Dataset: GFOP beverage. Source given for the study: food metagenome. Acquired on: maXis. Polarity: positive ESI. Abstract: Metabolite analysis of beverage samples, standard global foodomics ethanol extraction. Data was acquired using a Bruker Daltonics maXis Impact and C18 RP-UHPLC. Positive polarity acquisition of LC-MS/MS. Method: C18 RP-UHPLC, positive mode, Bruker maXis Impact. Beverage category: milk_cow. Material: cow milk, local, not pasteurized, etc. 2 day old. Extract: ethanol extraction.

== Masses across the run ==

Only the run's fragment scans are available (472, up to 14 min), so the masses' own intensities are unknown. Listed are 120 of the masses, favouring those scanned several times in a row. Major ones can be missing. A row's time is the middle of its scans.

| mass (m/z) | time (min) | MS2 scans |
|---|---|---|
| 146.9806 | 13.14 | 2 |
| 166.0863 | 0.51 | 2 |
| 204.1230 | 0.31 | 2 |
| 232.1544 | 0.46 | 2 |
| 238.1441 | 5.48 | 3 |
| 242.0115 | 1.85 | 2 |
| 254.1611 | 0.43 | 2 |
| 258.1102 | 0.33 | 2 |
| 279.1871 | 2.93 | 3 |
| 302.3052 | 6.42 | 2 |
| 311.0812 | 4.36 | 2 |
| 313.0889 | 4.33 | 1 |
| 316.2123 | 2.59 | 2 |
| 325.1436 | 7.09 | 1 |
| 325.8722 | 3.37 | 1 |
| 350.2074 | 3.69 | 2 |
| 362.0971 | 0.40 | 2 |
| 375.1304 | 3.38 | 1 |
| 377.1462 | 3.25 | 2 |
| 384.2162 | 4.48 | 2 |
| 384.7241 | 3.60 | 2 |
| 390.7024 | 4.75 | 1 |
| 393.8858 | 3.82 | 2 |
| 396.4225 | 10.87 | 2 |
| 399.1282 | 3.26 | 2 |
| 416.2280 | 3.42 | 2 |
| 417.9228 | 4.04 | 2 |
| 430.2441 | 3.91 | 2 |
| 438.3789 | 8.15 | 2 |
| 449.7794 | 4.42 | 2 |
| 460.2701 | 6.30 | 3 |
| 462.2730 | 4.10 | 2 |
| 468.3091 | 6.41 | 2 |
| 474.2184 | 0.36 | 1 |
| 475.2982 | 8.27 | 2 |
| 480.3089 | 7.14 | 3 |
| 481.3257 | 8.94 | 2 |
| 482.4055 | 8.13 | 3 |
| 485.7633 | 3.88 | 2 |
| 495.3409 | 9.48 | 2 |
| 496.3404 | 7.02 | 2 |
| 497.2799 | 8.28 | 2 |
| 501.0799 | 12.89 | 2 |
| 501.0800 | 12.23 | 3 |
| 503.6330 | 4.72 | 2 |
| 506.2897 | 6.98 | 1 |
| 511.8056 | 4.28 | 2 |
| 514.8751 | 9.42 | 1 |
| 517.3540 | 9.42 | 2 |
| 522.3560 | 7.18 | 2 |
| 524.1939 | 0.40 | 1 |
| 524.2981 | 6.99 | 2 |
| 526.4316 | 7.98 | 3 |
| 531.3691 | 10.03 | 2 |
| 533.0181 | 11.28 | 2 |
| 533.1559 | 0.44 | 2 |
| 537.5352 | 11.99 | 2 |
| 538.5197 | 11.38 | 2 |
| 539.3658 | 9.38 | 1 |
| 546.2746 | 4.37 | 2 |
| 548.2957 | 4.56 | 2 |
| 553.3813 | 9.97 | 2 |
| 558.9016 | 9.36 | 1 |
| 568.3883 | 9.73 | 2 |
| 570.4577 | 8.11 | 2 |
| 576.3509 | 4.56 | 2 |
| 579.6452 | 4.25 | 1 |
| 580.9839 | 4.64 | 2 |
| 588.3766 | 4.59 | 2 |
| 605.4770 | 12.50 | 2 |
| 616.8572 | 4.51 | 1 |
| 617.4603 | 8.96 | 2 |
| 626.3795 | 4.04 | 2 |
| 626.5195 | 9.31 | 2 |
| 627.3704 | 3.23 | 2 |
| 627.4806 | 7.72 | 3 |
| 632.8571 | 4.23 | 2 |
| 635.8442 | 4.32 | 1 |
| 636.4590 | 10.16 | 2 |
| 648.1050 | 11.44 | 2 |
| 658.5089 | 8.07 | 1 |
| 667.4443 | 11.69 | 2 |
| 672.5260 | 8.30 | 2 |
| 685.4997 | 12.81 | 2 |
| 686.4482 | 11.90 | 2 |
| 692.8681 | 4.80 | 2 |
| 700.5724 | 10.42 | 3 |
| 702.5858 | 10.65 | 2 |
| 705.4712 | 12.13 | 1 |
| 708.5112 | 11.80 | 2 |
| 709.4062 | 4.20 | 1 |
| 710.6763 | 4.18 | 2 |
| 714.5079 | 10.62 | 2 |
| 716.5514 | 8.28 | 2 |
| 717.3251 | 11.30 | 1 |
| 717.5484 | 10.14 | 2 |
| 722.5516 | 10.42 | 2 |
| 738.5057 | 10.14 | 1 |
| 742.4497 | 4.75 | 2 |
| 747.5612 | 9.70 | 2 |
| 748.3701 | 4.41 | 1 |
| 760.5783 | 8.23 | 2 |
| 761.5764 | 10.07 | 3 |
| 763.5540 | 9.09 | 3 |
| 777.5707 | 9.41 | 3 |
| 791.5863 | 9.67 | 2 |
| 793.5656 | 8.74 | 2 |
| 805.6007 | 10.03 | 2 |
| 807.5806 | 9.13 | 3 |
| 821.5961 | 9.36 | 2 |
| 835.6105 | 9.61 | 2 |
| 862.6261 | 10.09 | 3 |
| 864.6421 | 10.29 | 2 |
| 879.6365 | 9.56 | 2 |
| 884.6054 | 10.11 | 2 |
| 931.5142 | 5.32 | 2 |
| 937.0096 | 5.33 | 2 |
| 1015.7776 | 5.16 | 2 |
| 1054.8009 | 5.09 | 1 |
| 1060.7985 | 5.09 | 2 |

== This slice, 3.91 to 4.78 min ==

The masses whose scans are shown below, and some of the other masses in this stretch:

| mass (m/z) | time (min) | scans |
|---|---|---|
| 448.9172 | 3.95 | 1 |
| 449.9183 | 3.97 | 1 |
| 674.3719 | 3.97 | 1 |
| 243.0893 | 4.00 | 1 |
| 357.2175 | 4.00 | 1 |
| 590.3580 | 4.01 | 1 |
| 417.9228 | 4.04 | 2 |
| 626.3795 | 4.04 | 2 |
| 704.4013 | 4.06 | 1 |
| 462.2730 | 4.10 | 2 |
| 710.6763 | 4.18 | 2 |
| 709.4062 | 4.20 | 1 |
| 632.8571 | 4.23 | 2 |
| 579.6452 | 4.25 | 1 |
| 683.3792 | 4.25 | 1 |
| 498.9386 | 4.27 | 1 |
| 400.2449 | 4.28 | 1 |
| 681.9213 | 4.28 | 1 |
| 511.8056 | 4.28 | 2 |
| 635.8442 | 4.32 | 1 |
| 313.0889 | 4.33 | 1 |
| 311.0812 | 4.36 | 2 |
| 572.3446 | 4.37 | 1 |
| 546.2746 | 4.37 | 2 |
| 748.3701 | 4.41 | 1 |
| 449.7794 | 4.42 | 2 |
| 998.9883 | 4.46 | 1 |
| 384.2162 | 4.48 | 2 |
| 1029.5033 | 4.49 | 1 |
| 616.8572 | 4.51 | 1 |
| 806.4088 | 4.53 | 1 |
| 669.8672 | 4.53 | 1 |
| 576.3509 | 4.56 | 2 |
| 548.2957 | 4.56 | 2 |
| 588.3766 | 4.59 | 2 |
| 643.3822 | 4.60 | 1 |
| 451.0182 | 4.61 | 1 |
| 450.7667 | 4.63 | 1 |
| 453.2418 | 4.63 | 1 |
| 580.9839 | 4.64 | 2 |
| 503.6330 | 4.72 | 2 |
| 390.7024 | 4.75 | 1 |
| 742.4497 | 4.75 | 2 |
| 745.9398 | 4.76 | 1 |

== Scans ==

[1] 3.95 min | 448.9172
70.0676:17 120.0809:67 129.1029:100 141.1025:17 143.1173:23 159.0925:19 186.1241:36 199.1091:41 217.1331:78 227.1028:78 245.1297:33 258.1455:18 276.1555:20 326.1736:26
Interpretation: Low-mass fragments fit 159.0925 C10H11N2+, 141.1025 C7H13N2O+, 129.1029 C6H13N2O+, 120.0809 C8H10N+. Formula: undetermined. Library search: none.

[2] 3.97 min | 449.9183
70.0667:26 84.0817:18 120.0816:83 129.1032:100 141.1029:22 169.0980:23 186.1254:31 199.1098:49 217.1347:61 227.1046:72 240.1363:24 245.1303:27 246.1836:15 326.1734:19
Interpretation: Low-mass fragments fit 141.1029 C7H13N2O+, 129.1032 C6H13N2O+, 120.0816 C8H10N+, 84.0817 C5H10N+. Formula: undetermined. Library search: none.

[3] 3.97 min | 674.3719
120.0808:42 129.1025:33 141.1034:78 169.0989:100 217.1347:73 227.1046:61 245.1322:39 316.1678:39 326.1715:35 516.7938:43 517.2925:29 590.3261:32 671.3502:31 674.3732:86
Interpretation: Low-mass fragments fit 129.1025 C6H13N2O+, 120.0808 C8H10N+. Formula: undetermined. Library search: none.

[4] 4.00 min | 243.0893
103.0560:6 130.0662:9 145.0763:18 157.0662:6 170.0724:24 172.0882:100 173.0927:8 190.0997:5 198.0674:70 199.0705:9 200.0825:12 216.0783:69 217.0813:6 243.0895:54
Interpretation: Likely lumichrome, Cc1cc2nc3[nH]c(=O)[nH]c(=O)c3nc2cc1C (C12H10N4O2, [M+H]+).

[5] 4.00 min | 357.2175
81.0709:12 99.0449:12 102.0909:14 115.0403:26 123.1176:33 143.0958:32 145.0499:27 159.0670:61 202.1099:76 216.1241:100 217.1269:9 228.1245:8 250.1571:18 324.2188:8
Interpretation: Probably not a sample metabolite as such: magnesium adduct ion, MgC17H34N2O2Cl+.

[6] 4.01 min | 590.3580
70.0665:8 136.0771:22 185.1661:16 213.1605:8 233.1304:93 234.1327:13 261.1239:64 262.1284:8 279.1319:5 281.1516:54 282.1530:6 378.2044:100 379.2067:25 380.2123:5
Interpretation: Ion C30H48N5O7+, likely [M+H]+ of C30H47N5O7; structure open. Likely class: Polypeptides.
Annotated peaks: 185.1661 C10H21N2O+; 213.1605 C11H21N2O2+; 261.1239 C14H17N2O3+; 281.1516 C17H19N3O+•

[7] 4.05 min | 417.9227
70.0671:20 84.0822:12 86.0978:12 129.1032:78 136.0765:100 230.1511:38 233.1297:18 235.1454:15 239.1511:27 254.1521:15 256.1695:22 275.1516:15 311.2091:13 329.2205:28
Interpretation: Low-mass fragments fit 136.0765 C8H10NO+, 129.1032 C6H13N2O+. Formula: undetermined. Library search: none.

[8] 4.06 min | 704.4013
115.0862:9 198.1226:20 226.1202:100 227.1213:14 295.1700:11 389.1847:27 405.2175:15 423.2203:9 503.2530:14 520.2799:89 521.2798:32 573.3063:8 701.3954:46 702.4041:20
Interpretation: Ion C34H54N7O9+, likely [M+H]+ of C34H53N7O9; structure open. Likely class: Polypeptides.
Annotated peaks: 115.0862 C5H11N2O+; 198.1226 C7H14N6O+•; 226.1202 C12H18O4+•; 295.1700 C20H23O2+; 389.1847 C21H27NO6+•; 405.2175 C25H29N2O3+; 423.2203 C15H31N6O8+

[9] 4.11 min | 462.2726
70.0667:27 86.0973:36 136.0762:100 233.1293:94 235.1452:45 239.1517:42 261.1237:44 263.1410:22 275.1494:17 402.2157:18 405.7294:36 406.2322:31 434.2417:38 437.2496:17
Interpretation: Mass differences fit C2H4 to 434.2417. Low-mass fragments fit 136.0762 C8H10NO+, 86.0973 C5H12N+. Formula: undetermined. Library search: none.

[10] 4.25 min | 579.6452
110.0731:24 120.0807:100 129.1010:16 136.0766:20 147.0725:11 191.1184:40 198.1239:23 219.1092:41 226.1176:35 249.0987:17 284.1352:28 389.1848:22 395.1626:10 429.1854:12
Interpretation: Low-mass fragments fit 136.0766 C8H10NO+, 120.0807 C8H10N+. Formula: undetermined. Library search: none.

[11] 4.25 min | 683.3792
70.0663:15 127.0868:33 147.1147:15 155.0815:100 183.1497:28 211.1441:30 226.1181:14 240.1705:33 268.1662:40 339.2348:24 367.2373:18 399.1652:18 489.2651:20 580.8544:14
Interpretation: Low-mass fragments fit 127.0868 C6H11N2O+. Formula: undetermined. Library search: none.

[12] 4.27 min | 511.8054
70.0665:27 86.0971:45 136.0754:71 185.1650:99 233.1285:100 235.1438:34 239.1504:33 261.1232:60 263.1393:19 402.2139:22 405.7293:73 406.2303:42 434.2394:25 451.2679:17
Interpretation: Low-mass fragments fit 86.0971 C5H12N+. Formula: undetermined. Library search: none.

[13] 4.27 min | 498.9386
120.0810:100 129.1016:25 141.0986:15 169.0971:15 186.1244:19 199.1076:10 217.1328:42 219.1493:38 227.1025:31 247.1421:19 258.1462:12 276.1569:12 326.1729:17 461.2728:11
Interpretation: Low-mass fragments fit 120.0810 C8H10N+. Formula: undetermined. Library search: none.

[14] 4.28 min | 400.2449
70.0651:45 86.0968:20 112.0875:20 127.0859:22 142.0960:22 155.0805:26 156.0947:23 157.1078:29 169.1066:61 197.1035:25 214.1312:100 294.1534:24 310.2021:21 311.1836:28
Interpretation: Low-mass fragments fit 86.0968 C5H12N+, 70.0651 C4H8N+. Formula: undetermined. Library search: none.

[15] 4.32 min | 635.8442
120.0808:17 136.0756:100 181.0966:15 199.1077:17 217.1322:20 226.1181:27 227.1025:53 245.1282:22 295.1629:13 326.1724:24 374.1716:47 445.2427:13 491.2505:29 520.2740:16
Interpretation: Low-mass fragments fit 120.0808 C8H10N+. Formula: undetermined. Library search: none.

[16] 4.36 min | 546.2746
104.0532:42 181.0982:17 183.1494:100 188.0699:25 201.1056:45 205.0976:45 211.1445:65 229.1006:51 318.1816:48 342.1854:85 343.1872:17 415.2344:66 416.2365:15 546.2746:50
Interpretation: Ion C27H40N5O5S+, likely [M+H]+ of C27H39N5O5S; structure open.
Structure candidates for C27H39N5O5S [M+H]+, most likely first: CSCCC(N)C(=O)N1CCCC1C(=O)NC(CC(C)C)C(=O)NC(Cc1c[nH]c2ccccc12)C(=O)O (in silico) 0.15; CCC(C)C(NC(=O)C1CCCN1C(=O)C(N)CCSC)C(=O)NC(Cc1c[nH]c2ccccc12)C(=O)O (in silico) 0.07; other 0.78
Annotated peaks: 104.0532 C4H10NS+; 181.0982 C9H13N2O2+; 183.1494 C10H19N2O+; 188.0699 C9H8N4O+•; 201.1056 C9H17N2OS+; 205.0976 C11H13N2O2+; 211.1445 C11H19N2O2+; 318.1816 C17H24N3O3+; 415.2344 C22H31N4O4+; 546.2746 C27H40N5O5S+ (precursor)

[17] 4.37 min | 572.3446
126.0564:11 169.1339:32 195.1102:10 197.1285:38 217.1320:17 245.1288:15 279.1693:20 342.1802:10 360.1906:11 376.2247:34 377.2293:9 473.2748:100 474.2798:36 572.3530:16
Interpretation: [M+H]+ of C30H45N5O6; a weak lead is CC(C)CC(NC(=O)C(Cc1ccccc1)NC(=O)C1CCCN1C(=O)C1CCCN1C(=O)C(N)C(C)C)C(=O)O or something close to it. Likely class: Polypeptides.
Annotated peaks: 169.1339 C9H17N2O+; 197.1285 C10H17N2O2+; 245.1288 C14H17N2O2+; 342.1802 C19H24N3O3+; 360.1906 C19H26N3O4+; 376.2247 C20H30N3O4+; 473.2748 C25H37N4O5+

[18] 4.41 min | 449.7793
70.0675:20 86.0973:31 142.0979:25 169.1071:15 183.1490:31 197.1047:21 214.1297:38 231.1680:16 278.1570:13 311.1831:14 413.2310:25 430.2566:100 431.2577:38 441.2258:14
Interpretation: Low-mass fragments fit 86.0973 C5H12N+. Formula: undetermined. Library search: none.

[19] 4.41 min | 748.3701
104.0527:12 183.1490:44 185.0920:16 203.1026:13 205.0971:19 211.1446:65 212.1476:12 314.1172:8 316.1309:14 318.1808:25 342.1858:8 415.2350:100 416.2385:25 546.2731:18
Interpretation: [M+H]+ of C35H53N7O9S; a weak lead is CSCCC(NC(=O)C(NC(=O)C(N)C(C)O)C(C)O)C(=O)N1CCCC1C(=O)NC(CC(C)C)C(=O)NC(Cc1c[nH]c2ccccc12)C(=O)O or something close to it. Likely class: Carboxylic acids and derivatives.
Annotated peaks: 104.0527 C4H10NS+; 183.1490 C10H19N2O+; 185.0920 C8H13N2O3+; 203.1026 C8H15N2O4+; 205.0971 C11H13N2O2+; 211.1446 C11H19N2O2+; 318.1808 C17H24N3O3+

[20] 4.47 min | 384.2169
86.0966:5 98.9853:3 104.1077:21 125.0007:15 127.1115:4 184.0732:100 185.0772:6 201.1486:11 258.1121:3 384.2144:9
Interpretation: Tentatively the lipid LPC 8:0 (C16H34NO7P, [M+H]+).
Annotated peaks: 86.0966 C5H12N+; 104.1077 C5H14NO+; 125.0007 C2H6O4P+; 127.1115 C8H15O+; 184.0732 C5H15NO4P+; 201.1486 C11H21O3+; 384.2144 C16H35NO7P+ (precursor)

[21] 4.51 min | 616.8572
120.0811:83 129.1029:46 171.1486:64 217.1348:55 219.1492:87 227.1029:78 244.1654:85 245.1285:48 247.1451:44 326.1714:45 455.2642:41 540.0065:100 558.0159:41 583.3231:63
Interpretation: Low-mass fragments fit 129.1029 C6H13N2O+, 120.0811 C8H10N+. Formula: undetermined. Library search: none.

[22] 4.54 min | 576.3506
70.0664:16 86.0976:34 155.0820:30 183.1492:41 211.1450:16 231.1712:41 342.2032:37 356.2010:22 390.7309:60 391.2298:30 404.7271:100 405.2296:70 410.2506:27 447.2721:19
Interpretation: Ion formula probably C28H46N7O6+. This spectrum alone may not be enough to confirm it.
Annotated peaks: 155.0820 C7H11N2O2+; 183.1492 C10H19N2O+; 211.1450 C11H19N2O2+; 231.1712 C11H23N2O3+; 391.2298 C15H31N6O6+; 405.2296 C23H33O6+; 410.2506 C18H32N7O4+; 447.2721 C22H35N6O4+

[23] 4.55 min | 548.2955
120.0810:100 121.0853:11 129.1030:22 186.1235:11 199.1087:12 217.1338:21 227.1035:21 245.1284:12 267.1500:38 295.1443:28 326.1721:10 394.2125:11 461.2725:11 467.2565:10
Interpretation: Low-mass fragments fit 129.1030 C6H13N2O+, 120.0810 C8H10N+. Formula: undetermined. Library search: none.

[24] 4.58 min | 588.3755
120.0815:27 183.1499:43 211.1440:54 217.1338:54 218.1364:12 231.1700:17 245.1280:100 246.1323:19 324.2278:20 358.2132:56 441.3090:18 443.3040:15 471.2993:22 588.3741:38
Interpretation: Ion C31H50N5O6+, likely [M+H]+ of C31H49N5O6; structure open. Likely class: Polypeptides.
Structure candidates for C31H49N5O6 [M+H]+, most likely first: CCC(C)C(NC(=O)C(NC(=O)C1CCCN1C(=O)C(N)Cc1ccccc1)C(C)CC)C(=O)NC(C(=O)O)C(C)C 0.15; CCC(C)C(NC(=O)C1CCCN1C(=O)C(N)Cc1ccccc1)C(=O)NC(CC(C)C)C(=O)NC(C(=O)O)C(C)C 0.04; other 0.81
Annotated peaks: 120.0815 C8H10N+; 183.1499 C10H19N2O+; 211.1440 C11H19N2O2+; 217.1338 C13H17N2O+; 231.1700 C11H23N2O3+; 245.1280 C14H17N2O2+; 324.2278 C17H30N3O3+; 358.2132 C20H28N3O3+; 441.3090 C22H41N4O5+; 588.3741 C31H50N5O6+ (precursor)

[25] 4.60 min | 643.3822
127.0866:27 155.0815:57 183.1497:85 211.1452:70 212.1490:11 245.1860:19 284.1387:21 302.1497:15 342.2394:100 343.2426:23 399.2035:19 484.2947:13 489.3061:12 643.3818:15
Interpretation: Ion C33H51N6O7+, likely [M+H]+ of C33H50N6O7; structure open. Likely class: Polypeptides.
Structure candidates for C33H50N6O7 [M+H]+, most likely first: CCC(C)C(NC(=O)C(NC(=O)C1CCCN1C(=O)C(Cc1ccccc1)NC(=O)C1CCCN1C(=O)CN)C(C)CC)C(=O)O 0.20; CCC(C)C(NC(=O)C1CCCN1C(=O)C(Cc1ccccc1)NC(=O)C1CCCN1C(=O)CN)C(=O)NC(CC(C)C)C(=O)O 0.08; other 0.72
Annotated peaks: 127.0866 C6H11N2O+; 155.0815 C7H11N2O2+; 183.1497 C10H19N2O+; 211.1452 C11H19N2O2+; 245.1860 C12H25N2O3+; 302.1497 C16H20N3O3+; 342.2394 C17H32N3O4+; 399.2035 C21H27N4O4+; 643.3818 C33H51N6O7+ (precursor)

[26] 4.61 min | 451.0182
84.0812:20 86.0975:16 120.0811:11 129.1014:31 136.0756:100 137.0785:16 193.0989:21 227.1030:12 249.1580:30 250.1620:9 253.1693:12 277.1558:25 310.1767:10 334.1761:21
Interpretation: Low-mass fragments fit 120.0811 C8H10N+, 84.0812 C5H10N+. Formula: undetermined. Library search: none.

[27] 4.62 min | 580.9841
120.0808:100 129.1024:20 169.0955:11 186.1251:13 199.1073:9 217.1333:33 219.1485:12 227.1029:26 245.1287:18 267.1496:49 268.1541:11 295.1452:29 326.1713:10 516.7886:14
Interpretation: Low-mass fragments fit 129.1024 C6H13N2O+, 120.0808 C8H10N+. Formula: undetermined. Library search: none.

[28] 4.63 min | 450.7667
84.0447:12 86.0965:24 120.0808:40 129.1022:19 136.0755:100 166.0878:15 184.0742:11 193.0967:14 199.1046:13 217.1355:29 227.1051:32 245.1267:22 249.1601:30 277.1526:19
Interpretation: Low-mass fragments fit 120.0808 C8H10N+, 86.0965 C5H12N+, 84.0447 C4H6NO+. Formula: undetermined. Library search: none.

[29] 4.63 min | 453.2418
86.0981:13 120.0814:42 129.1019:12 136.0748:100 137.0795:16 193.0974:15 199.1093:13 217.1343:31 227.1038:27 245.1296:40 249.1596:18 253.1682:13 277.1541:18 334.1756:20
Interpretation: Low-mass fragments fit 120.0814 C8H10N+. Formula: undetermined. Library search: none.

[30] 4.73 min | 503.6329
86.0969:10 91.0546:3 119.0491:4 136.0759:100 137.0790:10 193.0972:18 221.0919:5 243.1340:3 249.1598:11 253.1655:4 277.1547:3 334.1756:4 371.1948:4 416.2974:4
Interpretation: Low-mass fragments fit 136.0759 C8H10NO+, 86.0969 C5H12N+. Formula: undetermined. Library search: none.

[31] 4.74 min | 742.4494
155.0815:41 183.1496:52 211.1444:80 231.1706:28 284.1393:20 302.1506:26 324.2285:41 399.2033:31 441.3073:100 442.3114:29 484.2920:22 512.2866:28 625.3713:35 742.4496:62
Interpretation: [M+H]+ of C38H59N7O8; a weak lead is CCC(C)C(NC(=O)C(NC(=O)C1CCCN1C(=O)C(Cc1ccccc1)NC(=O)C1CCCN1C(=O)CN)C(C)CC)C(=O)NC(C(=O)O)C(C)C or something close to it. Likely class: Polypeptides.
Structure candidates for C38H59N7O8 [M+H]+, most likely first: CCC(C)C(NC(=O)C(NC(=O)C1CCCN1C(=O)C(Cc1ccccc1)NC(=O)C1CCCN1C(=O)CN)C(C)CC)C(=O)NC(C(=O)O)C(C)C 0.42; CCC(C)C(NC(=O)C1CCCN1C(=O)C(Cc1ccccc1)NC(=O)C1CCCN1C(=O)CN)C(=O)NC(CC(C)C)C(=O)NC(C(=O)O)C(C)C 0.12; other 0.46
Annotated peaks: 155.0815 C7H11N2O2+; 183.1496 C10H19N2O+; 211.1444 C11H19N2O2+; 231.1706 C11H23N2O3+; 284.1393 C16H18N3O2+; 302.1506 C16H20N3O3+; 324.2285 C17H30N3O3+; 441.3073 C22H41N4O5+; 512.2866 C27H38N5O5+; 625.3713 C33H49N6O6+; 742.4496 C38H60N7O8+ (precursor)

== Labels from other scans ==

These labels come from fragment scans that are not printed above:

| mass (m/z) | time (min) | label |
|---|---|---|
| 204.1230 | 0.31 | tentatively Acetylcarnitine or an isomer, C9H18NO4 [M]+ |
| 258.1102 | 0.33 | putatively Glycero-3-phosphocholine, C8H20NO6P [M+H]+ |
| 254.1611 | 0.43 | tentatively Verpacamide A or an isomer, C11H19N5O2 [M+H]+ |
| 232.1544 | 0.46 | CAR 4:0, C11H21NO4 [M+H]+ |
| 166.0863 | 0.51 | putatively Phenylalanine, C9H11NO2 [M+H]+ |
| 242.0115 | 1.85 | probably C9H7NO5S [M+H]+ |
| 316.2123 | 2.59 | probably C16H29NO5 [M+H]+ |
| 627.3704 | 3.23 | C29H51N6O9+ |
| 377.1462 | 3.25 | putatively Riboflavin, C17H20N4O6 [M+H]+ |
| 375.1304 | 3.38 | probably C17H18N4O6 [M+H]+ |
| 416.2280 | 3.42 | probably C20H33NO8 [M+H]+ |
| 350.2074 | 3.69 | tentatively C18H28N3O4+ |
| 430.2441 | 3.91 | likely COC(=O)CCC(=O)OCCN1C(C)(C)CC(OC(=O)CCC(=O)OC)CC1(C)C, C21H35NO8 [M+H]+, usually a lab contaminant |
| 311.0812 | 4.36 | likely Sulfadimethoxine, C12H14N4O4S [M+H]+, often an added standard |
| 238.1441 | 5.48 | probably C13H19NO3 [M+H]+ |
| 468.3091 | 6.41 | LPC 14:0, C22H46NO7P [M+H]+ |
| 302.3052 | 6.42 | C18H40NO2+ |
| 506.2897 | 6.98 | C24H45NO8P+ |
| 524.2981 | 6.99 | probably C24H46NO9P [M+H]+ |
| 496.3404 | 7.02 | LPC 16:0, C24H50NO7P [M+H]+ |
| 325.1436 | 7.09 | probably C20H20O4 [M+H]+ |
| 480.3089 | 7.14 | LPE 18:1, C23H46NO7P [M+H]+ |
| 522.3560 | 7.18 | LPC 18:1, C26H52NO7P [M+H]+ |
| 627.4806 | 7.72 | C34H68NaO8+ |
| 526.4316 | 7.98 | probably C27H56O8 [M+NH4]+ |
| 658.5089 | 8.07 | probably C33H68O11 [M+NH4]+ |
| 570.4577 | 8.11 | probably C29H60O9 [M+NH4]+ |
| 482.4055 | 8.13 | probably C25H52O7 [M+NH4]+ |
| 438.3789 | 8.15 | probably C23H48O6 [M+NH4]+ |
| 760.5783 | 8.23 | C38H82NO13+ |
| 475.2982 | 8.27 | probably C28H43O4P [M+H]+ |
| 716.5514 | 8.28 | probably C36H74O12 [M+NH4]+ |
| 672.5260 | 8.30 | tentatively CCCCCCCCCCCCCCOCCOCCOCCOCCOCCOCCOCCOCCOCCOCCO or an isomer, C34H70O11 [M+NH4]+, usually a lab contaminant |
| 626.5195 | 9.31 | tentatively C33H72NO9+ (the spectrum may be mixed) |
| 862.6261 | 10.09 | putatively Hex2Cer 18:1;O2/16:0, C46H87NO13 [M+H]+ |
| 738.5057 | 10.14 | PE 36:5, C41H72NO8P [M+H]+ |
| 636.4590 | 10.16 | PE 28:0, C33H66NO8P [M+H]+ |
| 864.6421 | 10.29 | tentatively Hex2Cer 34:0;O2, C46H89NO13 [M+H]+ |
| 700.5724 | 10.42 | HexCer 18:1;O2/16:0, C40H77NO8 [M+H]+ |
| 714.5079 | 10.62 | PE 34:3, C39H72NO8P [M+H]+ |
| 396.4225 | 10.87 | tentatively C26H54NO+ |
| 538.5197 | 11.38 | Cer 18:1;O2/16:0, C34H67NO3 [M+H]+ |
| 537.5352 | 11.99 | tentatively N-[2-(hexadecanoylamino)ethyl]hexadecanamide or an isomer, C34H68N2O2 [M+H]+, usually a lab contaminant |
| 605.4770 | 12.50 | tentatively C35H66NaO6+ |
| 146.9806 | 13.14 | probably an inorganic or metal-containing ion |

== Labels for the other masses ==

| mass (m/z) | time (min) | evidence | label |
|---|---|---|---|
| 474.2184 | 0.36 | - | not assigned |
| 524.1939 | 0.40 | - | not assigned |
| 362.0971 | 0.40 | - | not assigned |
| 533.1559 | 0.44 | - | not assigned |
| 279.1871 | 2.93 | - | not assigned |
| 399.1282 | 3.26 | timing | probably [M+Na]+ of the molecule that gives 377.1462 (putatively Riboflavin) |
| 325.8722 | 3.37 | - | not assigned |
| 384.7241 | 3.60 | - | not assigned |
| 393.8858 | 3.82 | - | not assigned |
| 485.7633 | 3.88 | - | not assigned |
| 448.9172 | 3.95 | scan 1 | not assigned |
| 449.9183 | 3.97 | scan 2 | not assigned |
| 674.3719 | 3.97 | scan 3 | not assigned |
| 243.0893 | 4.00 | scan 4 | likely lumichrome, C12H10N4O2 [M+H]+ |
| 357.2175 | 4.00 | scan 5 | probably a magnesium adduct ion |
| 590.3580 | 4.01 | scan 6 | probably C30H47N5O7 [M+H]+ |
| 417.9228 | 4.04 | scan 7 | not assigned |
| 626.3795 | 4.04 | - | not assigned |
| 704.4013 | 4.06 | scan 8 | probably C34H53N7O9 [M+H]+ |
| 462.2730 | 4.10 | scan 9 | not assigned |
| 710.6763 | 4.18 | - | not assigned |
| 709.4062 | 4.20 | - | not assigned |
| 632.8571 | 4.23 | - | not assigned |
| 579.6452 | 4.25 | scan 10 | not assigned |
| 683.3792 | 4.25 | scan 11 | not assigned |
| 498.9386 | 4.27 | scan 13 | not assigned |
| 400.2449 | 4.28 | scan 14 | not assigned |
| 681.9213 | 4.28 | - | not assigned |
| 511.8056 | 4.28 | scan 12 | not assigned |
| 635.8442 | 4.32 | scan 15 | not assigned |
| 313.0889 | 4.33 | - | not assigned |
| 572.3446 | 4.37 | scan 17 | tentatively CC(C)CC(NC(=O)C(Cc1ccccc1)NC(=O)C1CCCN1C(=O)C1CCCN1C(=O)C(N)C(C)C)C(=O)O or an isomer, C30H45N5O6 [M+H]+ |
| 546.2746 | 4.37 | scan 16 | probably C27H39N5O5S [M+H]+ |
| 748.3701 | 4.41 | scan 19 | tentatively CSCCC(NC(=O)C(NC(=O)C(N)C(C)O)C(C)O)C(=O)N1CCCC1C(=O)NC(CC(C)C)C(=O)NC(Cc1c[nH]c2ccccc12)C(=O)O or an isomer, C35H53N7O9S [M+H]+ |
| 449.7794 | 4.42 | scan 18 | not assigned |
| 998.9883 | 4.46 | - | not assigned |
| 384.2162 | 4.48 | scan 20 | tentatively LPC 8:0, C16H34NO7P [M+H]+ |
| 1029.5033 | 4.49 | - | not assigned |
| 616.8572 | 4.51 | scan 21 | not assigned |
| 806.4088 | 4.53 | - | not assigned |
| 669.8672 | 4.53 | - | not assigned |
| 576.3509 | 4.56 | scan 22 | tentatively C28H46N7O6+ |
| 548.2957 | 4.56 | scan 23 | not assigned |
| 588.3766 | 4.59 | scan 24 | probably C31H49N5O6 [M+H]+ |
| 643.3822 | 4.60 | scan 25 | probably C33H50N6O7 [M+H]+ |
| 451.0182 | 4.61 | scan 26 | not assigned |
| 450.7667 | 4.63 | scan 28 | not assigned |
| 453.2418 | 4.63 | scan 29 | not assigned |
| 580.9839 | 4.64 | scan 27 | not assigned |
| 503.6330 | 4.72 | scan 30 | not assigned |
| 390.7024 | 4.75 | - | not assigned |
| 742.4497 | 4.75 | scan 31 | tentatively CCC(C)C(NC(=O)C(NC(=O)C1CCCN1C(=O)C(Cc1ccccc1)NC(=O)C1CCCN1C(=O)CN)C(C)CC)C(=O)NC(C(=O)O)C(C)C or an isomer, C38H59N7O8 [M+H]+ |
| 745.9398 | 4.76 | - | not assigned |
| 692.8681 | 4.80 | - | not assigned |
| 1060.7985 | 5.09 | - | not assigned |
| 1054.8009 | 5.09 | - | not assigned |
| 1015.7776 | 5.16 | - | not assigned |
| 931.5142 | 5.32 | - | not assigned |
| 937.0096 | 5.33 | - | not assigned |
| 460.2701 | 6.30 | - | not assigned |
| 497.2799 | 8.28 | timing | probably [M+Na]+ of the molecule that gives 475.2982 (C28H43O4P) |
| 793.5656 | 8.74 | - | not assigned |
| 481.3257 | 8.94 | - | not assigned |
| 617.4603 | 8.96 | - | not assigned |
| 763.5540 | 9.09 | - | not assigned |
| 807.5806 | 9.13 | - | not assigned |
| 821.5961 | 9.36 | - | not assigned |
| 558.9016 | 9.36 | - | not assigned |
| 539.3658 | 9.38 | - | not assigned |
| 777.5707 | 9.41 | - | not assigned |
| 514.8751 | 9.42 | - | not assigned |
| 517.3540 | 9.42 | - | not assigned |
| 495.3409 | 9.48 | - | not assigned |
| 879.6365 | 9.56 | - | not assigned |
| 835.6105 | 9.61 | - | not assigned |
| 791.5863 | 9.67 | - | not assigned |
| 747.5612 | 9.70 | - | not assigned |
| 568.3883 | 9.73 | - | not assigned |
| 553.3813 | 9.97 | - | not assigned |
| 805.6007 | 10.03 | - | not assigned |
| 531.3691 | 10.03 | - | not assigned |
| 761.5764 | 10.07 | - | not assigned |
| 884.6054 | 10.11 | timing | probably [M+Na]+ of the molecule that gives 862.6261 (putatively Hex2Cer 18:1;O2/16:0) |
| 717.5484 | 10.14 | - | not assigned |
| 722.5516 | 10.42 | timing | probably [M+Na]+ of the molecule that gives 700.5724 (HexCer 18:1;O2/16:0) |
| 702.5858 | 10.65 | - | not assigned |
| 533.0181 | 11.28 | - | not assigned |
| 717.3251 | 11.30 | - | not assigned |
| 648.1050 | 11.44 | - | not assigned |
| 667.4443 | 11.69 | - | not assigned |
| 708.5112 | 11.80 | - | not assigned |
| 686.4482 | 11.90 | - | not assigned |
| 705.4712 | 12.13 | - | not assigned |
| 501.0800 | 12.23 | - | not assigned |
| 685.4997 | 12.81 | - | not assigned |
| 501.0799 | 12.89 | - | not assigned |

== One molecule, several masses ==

- At 3.25 min, 2 masses probably come from one molecule, putatively Riboflavin (C17H20N4O6): 377.1462 [M+H]+ and 399.1282 [M+Na]+.
- At 8.27 min, 2 masses probably come from one molecule, C28H43O4P: 475.2982 [M+H]+ and 497.2799 [M+Na]+.
- At 10.09 min, 2 masses probably come from one molecule, putatively Hex2Cer 18:1;O2/16:0 (C46H87NO13): 862.6261 [M+H]+ and 884.6054 [M+Na]+.
- At 10.42 min, 2 masses probably come from one molecule, HexCer 18:1;O2/16:0 (C40H77NO8): 700.5724 [M+H]+ and 722.5516 [M+Na]+.